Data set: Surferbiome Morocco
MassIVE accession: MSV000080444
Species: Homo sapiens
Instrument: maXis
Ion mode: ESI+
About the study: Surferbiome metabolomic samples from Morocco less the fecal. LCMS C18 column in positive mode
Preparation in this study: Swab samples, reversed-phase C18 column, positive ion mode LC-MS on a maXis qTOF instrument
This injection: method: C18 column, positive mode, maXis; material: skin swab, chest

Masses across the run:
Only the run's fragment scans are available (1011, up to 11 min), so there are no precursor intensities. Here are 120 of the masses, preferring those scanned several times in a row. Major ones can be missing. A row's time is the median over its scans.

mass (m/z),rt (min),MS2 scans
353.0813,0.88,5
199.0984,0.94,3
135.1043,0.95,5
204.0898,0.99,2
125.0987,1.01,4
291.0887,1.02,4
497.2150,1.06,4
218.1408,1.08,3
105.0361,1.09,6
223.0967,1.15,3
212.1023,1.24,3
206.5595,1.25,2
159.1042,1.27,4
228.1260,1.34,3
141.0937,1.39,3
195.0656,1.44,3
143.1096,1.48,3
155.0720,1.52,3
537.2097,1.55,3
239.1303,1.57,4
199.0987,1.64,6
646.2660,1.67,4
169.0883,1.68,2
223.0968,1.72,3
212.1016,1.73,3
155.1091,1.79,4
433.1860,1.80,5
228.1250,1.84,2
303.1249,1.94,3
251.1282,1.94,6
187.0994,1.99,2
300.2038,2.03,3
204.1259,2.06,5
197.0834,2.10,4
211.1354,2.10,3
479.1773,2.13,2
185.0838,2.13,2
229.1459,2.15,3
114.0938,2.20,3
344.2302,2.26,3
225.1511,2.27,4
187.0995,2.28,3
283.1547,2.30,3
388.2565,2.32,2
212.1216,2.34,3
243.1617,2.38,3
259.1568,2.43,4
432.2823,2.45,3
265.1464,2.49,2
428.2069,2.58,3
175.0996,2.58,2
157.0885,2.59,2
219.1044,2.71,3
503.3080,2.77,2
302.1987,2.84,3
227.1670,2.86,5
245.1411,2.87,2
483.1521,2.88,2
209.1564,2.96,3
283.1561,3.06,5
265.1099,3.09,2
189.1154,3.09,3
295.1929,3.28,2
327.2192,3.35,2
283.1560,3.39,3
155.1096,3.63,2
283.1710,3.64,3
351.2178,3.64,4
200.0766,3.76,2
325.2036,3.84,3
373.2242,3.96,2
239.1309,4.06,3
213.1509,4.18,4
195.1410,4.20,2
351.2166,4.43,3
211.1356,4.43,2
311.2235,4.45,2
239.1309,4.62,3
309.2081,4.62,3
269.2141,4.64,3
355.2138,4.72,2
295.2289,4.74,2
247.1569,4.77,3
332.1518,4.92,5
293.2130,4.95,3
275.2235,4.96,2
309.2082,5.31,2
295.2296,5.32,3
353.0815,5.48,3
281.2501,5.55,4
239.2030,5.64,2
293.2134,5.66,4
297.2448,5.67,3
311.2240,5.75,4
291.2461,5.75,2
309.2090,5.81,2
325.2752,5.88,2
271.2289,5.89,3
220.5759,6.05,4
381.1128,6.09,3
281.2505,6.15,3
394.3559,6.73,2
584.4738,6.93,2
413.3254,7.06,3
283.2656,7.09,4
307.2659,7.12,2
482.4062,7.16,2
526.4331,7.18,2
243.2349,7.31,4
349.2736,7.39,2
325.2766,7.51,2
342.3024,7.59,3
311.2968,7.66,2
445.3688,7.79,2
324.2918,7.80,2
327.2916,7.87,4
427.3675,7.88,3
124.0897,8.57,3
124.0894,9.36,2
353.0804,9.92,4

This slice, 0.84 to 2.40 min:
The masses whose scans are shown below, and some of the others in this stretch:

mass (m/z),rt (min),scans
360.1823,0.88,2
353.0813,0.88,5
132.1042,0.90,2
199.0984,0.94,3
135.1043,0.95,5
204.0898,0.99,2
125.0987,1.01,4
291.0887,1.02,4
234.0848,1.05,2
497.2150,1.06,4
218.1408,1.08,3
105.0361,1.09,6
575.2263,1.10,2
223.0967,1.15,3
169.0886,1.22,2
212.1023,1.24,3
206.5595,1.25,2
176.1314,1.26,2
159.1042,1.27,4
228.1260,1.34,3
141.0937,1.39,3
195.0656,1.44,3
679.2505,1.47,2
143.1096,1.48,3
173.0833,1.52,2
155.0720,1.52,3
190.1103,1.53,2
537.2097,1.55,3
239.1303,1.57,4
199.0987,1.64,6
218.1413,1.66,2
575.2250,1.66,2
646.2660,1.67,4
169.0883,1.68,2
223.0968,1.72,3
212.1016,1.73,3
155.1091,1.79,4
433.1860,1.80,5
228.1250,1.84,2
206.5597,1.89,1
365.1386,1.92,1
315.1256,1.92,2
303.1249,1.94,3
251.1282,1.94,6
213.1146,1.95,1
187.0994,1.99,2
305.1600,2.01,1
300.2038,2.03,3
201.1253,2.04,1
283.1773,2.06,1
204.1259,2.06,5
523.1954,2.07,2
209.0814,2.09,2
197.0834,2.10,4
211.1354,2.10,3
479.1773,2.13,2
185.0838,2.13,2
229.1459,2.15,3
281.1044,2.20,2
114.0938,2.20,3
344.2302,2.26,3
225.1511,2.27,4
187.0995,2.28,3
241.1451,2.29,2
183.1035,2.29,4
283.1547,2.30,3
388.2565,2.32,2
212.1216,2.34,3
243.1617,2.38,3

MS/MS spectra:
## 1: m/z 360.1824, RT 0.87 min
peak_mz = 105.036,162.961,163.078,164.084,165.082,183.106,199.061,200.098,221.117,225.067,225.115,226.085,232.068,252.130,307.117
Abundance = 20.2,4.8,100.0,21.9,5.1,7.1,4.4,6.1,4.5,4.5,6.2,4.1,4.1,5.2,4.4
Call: Composition C20H26NO5+; not identified further. Class: Benzene and substituted derivatives.
Peaks:
m/z 225.115 C12H17O4+
m/z 221.117 C13H17O3+
m/z 199.061 C9H11O5+
m/z 163.078 C10H11O2+
m/z 105.036 C7H5O+

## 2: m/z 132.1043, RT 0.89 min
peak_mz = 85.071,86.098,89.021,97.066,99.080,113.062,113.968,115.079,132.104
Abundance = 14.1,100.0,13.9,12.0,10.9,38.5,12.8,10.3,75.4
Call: Likely formula C6H13NO2 ([M+H]+, ion C6H14NO2+). Class: Carboxylic acids and derivatives.
Possible structures for C6H13NO2 [M+H]+ (probability):
Isoleucine, CCC(C)C(N)C(=O)O, p=14%
Leucine, CC(C)CC(N)C(=O)O, p=10%
none of these, p=76%
Peaks:
m/z 132.104 precursor
m/z 97.066 C6H9O+
m/z 86.098 C5H12N+

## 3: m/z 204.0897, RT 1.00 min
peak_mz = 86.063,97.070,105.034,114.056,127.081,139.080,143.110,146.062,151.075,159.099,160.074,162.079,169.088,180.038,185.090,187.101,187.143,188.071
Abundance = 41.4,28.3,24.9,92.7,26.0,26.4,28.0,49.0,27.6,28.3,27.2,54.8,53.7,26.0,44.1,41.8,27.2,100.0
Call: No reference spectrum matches. No confident formula. Neutral losses: C2H2O to 162.079. Fragments with one fitting formula: 114.056 C5H8NO2+.

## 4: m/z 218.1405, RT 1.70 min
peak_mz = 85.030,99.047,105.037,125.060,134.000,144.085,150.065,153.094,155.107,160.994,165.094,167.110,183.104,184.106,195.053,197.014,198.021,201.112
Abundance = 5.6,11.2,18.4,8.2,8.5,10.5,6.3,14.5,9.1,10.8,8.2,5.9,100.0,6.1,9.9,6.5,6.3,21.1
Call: Composition C10H20NO4+; not identified further.
Peaks:
m/z 201.112 C10H17O4+
m/z 183.104 C10H15O3+
m/z 165.094 C10H13O2+
m/z 155.107 C9H15O2+
m/z 125.060 C7H9O2+
m/z 85.030 C4H5O2+

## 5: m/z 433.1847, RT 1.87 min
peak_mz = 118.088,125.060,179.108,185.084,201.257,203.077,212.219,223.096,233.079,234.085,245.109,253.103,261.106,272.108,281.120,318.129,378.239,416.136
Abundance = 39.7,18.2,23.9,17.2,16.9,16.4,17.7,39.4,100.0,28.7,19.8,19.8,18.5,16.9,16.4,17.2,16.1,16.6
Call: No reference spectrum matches. No confident formula. Fragments with one fitting formula: 118.088 C5H12NO2+.

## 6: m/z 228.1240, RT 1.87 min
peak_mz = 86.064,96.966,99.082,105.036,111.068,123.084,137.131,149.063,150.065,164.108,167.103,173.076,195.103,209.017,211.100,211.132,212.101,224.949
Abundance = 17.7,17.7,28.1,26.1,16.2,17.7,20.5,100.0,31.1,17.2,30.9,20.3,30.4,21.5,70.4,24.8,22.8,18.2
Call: Ion formula probably C11H18NO4+. Much of the strong signal is not assigned to this ion.

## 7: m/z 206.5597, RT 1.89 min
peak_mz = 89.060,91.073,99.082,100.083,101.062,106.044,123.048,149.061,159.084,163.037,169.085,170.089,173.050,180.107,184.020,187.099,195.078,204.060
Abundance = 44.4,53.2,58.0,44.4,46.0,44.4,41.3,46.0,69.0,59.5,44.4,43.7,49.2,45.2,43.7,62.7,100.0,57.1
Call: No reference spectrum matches. No confident formula.

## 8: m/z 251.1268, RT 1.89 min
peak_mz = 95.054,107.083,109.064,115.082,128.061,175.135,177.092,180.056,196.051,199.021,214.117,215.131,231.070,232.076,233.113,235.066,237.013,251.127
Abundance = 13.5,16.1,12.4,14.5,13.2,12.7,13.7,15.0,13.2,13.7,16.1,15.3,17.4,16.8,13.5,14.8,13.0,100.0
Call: Ion formula probably C12H20NaO4+. Another ion of the same compound would help confirm this.

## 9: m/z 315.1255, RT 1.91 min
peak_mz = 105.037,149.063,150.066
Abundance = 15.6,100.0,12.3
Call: [M+H]+ of C18H18O5; best candidate, uncertain: Diethylene glycol dibenzoate, O=C(OCCOCCOC(=O)c1ccccc1)c1ccccc1. This scan alone may not settle the call.
Possible structures for C18H18O5 [M+H]+ (probability):
Diethylene glycol dibenzoate, O=C(OCCOCCOC(=O)c1ccccc1)c1ccccc1, p=56%
none of these, p=44%
Peaks:
m/z 149.063 C9H9O2+

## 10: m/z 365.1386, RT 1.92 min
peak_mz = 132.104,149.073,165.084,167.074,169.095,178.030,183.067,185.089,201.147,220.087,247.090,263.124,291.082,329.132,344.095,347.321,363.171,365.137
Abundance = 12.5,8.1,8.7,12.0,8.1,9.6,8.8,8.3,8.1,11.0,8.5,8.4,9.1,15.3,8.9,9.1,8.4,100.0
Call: Composition C20H22NaO5+; not identified further. Another ion of the same compound would help confirm this.

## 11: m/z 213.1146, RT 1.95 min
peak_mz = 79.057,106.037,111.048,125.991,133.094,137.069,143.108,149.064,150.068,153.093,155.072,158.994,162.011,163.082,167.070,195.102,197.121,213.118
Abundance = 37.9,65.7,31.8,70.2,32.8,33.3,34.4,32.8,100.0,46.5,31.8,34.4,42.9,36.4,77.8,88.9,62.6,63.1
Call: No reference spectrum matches. Formula candidates: C11H17O4+, score 0.63. If right, neutral C11H16O4, [M+H]+. If C11H17O4+: assigned product ions: 195.102 C11H15O3+, 167.070 C9H11O3+, 155.072 C8H11O3+, 153.093 C9H13O2+, 143.108 C8H15O2+. Neutral losses: C2H4O2 to 153.093.

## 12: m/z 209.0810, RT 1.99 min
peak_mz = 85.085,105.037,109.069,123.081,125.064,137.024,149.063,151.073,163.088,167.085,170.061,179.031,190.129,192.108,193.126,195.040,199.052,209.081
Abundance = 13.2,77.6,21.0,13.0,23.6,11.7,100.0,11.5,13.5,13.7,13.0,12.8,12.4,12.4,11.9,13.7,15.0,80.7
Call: Ion formula probably C11H13O4+. This scan alone may not settle the call. Much of the strong signal is not assigned to this ion.

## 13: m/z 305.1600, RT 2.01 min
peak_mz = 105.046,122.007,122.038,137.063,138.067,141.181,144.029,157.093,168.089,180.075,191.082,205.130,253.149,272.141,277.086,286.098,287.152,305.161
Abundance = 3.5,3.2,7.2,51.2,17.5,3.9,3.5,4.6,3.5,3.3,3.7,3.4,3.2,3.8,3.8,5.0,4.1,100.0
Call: Ion formula probably C12H26NaO7+. Another ion of the same compound would help confirm this.

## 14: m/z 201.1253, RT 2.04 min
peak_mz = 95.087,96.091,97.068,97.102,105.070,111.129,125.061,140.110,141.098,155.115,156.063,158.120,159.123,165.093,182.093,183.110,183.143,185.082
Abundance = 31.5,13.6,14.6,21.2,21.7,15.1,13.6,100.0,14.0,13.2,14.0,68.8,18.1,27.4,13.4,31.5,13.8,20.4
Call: Likely formula C9H16N2O3 ([M+H]+, ion C9H17N2O3+). Much of the strong signal is not assigned to this ion.

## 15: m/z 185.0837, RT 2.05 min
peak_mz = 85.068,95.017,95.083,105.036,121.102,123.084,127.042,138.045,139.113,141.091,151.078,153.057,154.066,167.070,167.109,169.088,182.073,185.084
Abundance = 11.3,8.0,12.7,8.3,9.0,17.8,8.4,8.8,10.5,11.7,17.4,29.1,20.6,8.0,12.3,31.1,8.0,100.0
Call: Composition C9H13O4+; not identified further. This scan alone may not settle the call.

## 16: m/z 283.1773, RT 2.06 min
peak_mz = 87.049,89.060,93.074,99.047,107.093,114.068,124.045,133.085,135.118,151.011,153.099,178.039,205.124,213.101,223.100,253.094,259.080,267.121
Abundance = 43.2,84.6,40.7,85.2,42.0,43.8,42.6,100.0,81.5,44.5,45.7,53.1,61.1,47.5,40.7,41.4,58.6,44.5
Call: Ion formula probably C12H27O7+. This scan alone may not settle the call. Much of the strong signal is not assigned to this ion.

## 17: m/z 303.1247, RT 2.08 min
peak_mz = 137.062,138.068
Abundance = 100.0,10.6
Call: Likely formula C17H18O5 ([M+H]+, ion C17H19O5+).
Peaks:
m/z 137.062 C8H9O2+

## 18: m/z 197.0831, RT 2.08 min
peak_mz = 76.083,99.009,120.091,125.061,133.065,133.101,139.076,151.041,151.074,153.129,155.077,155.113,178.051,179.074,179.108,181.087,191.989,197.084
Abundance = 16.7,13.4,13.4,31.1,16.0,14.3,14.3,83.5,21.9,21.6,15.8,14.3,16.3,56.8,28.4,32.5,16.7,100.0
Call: Ion formula probably C10H13O4+.

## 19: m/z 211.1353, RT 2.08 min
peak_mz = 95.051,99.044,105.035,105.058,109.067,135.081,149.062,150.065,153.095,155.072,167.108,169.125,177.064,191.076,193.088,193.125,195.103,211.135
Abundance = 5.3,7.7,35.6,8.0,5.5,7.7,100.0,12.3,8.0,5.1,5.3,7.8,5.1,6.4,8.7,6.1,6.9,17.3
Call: Likely formula C12H18O3 ([M+H]+, ion C12H19O3+).
Peaks:
m/z 211.135 precursor
m/z 195.103 C11H15O3+
m/z 193.125 C12H17O2+
m/z 169.125 C10H17O2+
m/z 167.108 C10H15O2+
m/z 155.072 C8H11O3+
m/z 149.062 C9H9O2+
m/z 135.081 C9H11O+
m/z 109.067 C7H9O+
m/z 105.035 C7H5O+
m/z 99.044 C5H7O2+
m/z 95.051 C6H7O+

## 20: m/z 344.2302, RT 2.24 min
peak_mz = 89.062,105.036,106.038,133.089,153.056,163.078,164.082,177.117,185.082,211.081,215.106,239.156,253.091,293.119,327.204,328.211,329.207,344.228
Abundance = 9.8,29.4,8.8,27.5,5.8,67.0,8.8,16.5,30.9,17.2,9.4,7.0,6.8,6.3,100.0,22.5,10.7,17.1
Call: Composition C14H34NO8+; not identified further. Class: Organooxygen compounds.
Peaks:
m/z 344.228 precursor
m/z 327.204 C14H31O8+
m/z 185.082 C9H13O4+
m/z 163.078 C10H11O2+
m/z 153.056 C8H9O3+
m/z 105.036 C7H5O+
m/z 89.062 C4H9O2+

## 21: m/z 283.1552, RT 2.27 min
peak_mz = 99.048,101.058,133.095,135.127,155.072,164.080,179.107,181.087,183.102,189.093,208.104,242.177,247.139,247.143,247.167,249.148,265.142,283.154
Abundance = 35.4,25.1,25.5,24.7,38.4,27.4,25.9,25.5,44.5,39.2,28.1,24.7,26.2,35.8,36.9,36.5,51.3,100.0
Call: Ion formula probably C15H23O5+.

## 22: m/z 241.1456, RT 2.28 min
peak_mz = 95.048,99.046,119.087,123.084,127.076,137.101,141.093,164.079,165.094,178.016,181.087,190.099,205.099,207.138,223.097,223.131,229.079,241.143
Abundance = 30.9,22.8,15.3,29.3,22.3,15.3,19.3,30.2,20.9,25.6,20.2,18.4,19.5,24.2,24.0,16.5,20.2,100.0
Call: Ion formula probably C13H21O4+. This scan alone may not settle the call.

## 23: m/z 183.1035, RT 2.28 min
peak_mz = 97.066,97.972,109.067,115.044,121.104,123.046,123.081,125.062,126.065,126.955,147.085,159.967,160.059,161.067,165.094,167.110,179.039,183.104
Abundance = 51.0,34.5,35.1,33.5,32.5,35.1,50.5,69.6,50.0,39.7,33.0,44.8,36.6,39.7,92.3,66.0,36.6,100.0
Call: Composition C10H15O3+; not identified further. Much of the strong signal is not assigned to this ion.

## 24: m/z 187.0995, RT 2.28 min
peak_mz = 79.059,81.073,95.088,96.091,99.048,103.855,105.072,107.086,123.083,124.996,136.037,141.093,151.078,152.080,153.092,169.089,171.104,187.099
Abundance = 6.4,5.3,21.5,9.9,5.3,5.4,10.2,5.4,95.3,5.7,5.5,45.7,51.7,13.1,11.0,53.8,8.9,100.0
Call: Likely formula C9H14O4 ([M+H]+, ion C9H15O4+).
Peaks:
m/z 187.099 precursor
m/z 169.089 C9H13O3+
m/z 151.078 C9H11O2+
m/z 141.093 C8H13O2+
m/z 123.083 C8H11O+
m/z 107.086 C8H11+
m/z 105.072 C8H9+

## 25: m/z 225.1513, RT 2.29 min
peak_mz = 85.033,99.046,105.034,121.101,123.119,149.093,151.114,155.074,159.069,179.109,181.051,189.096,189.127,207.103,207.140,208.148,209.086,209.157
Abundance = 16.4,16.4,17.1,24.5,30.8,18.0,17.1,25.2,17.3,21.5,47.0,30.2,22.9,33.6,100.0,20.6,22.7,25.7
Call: Ion formula probably C13H21O3+.

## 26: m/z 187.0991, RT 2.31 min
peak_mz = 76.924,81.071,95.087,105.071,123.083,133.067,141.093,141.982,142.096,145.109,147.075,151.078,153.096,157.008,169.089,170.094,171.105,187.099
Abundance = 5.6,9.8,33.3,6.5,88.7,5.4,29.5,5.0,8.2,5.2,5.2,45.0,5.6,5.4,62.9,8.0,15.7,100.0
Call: Likely formula C9H14O4 ([M+H]+, ion C9H15O4+).
Peaks:
m/z 187.099 precursor
m/z 169.089 C9H13O3+
m/z 151.078 C9H11O2+
m/z 141.093 C8H13O2+
m/z 133.067 C9H9O+
m/z 123.083 C8H11O+
m/z 105.071 C8H9+
m/z 95.087 C7H11+
m/z 81.071 C6H9+

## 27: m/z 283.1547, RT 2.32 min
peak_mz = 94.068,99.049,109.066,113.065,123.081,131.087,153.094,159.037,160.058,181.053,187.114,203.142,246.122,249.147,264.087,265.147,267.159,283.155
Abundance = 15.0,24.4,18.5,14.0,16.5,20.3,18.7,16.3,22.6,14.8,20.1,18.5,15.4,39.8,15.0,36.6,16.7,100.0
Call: Ion formula probably C15H23O5+. This scan alone may not settle the call.

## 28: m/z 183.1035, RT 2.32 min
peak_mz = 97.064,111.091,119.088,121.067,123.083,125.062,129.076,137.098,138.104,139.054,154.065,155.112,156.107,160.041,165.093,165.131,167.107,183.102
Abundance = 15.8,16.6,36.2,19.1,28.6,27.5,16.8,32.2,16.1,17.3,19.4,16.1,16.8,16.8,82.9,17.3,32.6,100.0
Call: Composition C10H15O3+; not identified further.

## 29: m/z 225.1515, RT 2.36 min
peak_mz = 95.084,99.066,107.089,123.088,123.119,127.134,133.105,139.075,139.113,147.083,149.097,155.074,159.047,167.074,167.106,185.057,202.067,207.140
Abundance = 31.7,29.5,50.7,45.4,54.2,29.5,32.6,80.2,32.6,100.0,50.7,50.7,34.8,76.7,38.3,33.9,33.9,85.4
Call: Ion formula probably C13H21O3+.

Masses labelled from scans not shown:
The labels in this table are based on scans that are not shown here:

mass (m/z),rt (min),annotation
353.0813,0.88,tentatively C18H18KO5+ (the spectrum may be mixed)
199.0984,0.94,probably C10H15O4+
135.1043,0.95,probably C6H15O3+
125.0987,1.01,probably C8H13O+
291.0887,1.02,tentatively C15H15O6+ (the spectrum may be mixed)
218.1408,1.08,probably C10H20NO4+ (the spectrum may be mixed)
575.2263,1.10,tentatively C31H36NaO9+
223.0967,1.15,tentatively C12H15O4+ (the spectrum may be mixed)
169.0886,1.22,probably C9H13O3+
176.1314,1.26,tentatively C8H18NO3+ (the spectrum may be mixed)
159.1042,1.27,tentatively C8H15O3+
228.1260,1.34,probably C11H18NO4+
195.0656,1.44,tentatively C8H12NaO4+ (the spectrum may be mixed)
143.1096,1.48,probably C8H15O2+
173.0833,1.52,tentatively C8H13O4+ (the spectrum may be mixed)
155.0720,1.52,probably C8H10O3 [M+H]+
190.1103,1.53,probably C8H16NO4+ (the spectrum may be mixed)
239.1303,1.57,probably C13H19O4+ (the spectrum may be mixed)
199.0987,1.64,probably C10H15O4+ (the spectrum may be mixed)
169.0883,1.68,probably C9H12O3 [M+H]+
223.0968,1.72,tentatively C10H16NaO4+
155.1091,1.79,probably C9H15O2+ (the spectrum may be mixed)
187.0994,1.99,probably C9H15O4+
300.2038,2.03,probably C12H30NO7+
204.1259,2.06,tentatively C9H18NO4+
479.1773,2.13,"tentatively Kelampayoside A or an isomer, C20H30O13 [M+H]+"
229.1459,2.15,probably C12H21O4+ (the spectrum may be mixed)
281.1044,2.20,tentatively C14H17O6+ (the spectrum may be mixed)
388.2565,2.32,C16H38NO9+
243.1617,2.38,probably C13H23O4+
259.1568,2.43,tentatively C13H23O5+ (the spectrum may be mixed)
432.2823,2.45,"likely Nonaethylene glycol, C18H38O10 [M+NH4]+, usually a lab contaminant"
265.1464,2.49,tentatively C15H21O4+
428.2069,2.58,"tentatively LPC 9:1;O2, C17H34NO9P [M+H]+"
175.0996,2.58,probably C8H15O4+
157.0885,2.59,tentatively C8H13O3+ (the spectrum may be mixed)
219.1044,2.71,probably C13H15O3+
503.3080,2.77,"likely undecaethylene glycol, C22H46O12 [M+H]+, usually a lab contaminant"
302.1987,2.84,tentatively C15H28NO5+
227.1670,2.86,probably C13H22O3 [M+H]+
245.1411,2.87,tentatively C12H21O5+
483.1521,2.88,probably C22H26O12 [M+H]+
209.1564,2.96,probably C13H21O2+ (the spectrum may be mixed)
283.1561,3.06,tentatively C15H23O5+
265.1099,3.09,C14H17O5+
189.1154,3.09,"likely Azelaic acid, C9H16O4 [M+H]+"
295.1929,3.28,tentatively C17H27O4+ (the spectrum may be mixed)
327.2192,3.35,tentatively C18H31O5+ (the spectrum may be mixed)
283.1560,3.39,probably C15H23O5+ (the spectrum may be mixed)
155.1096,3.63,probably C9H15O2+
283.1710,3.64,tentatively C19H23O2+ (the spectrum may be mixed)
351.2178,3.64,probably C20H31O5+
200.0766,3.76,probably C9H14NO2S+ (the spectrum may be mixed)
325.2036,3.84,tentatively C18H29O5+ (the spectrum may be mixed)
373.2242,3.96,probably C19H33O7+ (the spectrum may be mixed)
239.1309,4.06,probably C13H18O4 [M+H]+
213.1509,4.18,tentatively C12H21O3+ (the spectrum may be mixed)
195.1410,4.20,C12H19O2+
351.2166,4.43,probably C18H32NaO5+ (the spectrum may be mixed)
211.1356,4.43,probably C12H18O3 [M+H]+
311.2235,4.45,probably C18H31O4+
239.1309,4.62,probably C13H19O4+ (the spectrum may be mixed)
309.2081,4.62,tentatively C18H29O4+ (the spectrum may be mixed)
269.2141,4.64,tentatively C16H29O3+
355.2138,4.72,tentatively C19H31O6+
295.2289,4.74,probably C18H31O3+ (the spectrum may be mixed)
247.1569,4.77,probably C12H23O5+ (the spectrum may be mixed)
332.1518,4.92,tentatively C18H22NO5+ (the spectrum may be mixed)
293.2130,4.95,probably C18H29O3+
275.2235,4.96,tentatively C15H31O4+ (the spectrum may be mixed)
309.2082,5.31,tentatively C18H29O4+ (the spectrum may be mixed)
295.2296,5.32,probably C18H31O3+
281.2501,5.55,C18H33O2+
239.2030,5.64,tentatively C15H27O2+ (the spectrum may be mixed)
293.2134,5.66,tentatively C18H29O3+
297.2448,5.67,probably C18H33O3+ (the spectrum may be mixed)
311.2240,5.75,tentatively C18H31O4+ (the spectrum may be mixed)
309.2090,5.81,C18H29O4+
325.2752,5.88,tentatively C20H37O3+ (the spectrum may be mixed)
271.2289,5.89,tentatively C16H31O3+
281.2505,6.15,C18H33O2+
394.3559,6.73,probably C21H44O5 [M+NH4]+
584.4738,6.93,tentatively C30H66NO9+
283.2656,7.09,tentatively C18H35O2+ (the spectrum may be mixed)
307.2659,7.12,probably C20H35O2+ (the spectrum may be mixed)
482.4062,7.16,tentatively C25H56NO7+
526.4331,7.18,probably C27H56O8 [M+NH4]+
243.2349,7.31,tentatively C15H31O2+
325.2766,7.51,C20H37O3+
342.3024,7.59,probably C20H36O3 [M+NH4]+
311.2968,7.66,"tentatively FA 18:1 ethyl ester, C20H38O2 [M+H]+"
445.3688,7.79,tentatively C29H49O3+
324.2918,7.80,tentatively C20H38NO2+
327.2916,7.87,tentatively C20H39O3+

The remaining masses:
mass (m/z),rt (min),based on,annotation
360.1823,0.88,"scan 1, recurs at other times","C20H26NO5+ (perhaps background, or a peak's tail)"
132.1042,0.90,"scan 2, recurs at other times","probably C6H13NO2 [M+H]+ (perhaps background, or a peak's tail)"
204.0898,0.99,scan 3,unassigned
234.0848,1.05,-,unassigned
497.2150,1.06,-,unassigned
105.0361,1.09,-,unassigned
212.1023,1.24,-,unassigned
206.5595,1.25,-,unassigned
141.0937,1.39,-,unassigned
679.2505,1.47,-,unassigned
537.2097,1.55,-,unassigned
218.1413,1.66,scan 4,C10H20NO4+
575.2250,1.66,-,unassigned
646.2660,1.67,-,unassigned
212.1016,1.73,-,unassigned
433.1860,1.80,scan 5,unassigned
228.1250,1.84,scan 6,tentatively C11H18NO4+ (the spectrum may be mixed)
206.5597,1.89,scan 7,unassigned
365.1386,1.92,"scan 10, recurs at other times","probably C20H22NaO5+ (perhaps background, or a peak's tail)"
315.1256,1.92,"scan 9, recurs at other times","tentatively Diethylene glycol dibenzoate, C18H18O5 [M+H]+, usually a lab contaminant (perhaps background, or a peak's tail)"
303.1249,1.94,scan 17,probably C17H18O5 [M+H]+
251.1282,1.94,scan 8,tentatively C12H20NaO4+
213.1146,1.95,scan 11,unassigned
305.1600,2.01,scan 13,tentatively C12H26NaO7+
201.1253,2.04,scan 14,probably C9H16N2O3 [M+H]+ (the spectrum may be mixed)
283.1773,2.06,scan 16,tentatively C12H27O7+ (the spectrum may be mixed)
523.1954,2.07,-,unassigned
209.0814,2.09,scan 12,tentatively C11H13O4+ (the spectrum may be mixed)
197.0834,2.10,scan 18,tentatively C10H13O4+
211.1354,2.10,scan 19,probably C12H18O3 [M+H]+
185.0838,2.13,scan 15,probably C9H13O4+
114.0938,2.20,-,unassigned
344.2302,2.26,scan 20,C14H34NO8+
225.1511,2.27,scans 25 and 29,tentatively C13H21O3+
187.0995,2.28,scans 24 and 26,probably C9H14O4 [M+H]+
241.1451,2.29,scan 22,tentatively C13H21O4+
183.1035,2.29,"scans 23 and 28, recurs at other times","probably C10H15O3+ (the spectrum may be mixed) (perhaps background, or a peak's tail)"
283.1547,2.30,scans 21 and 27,tentatively C15H23O5+
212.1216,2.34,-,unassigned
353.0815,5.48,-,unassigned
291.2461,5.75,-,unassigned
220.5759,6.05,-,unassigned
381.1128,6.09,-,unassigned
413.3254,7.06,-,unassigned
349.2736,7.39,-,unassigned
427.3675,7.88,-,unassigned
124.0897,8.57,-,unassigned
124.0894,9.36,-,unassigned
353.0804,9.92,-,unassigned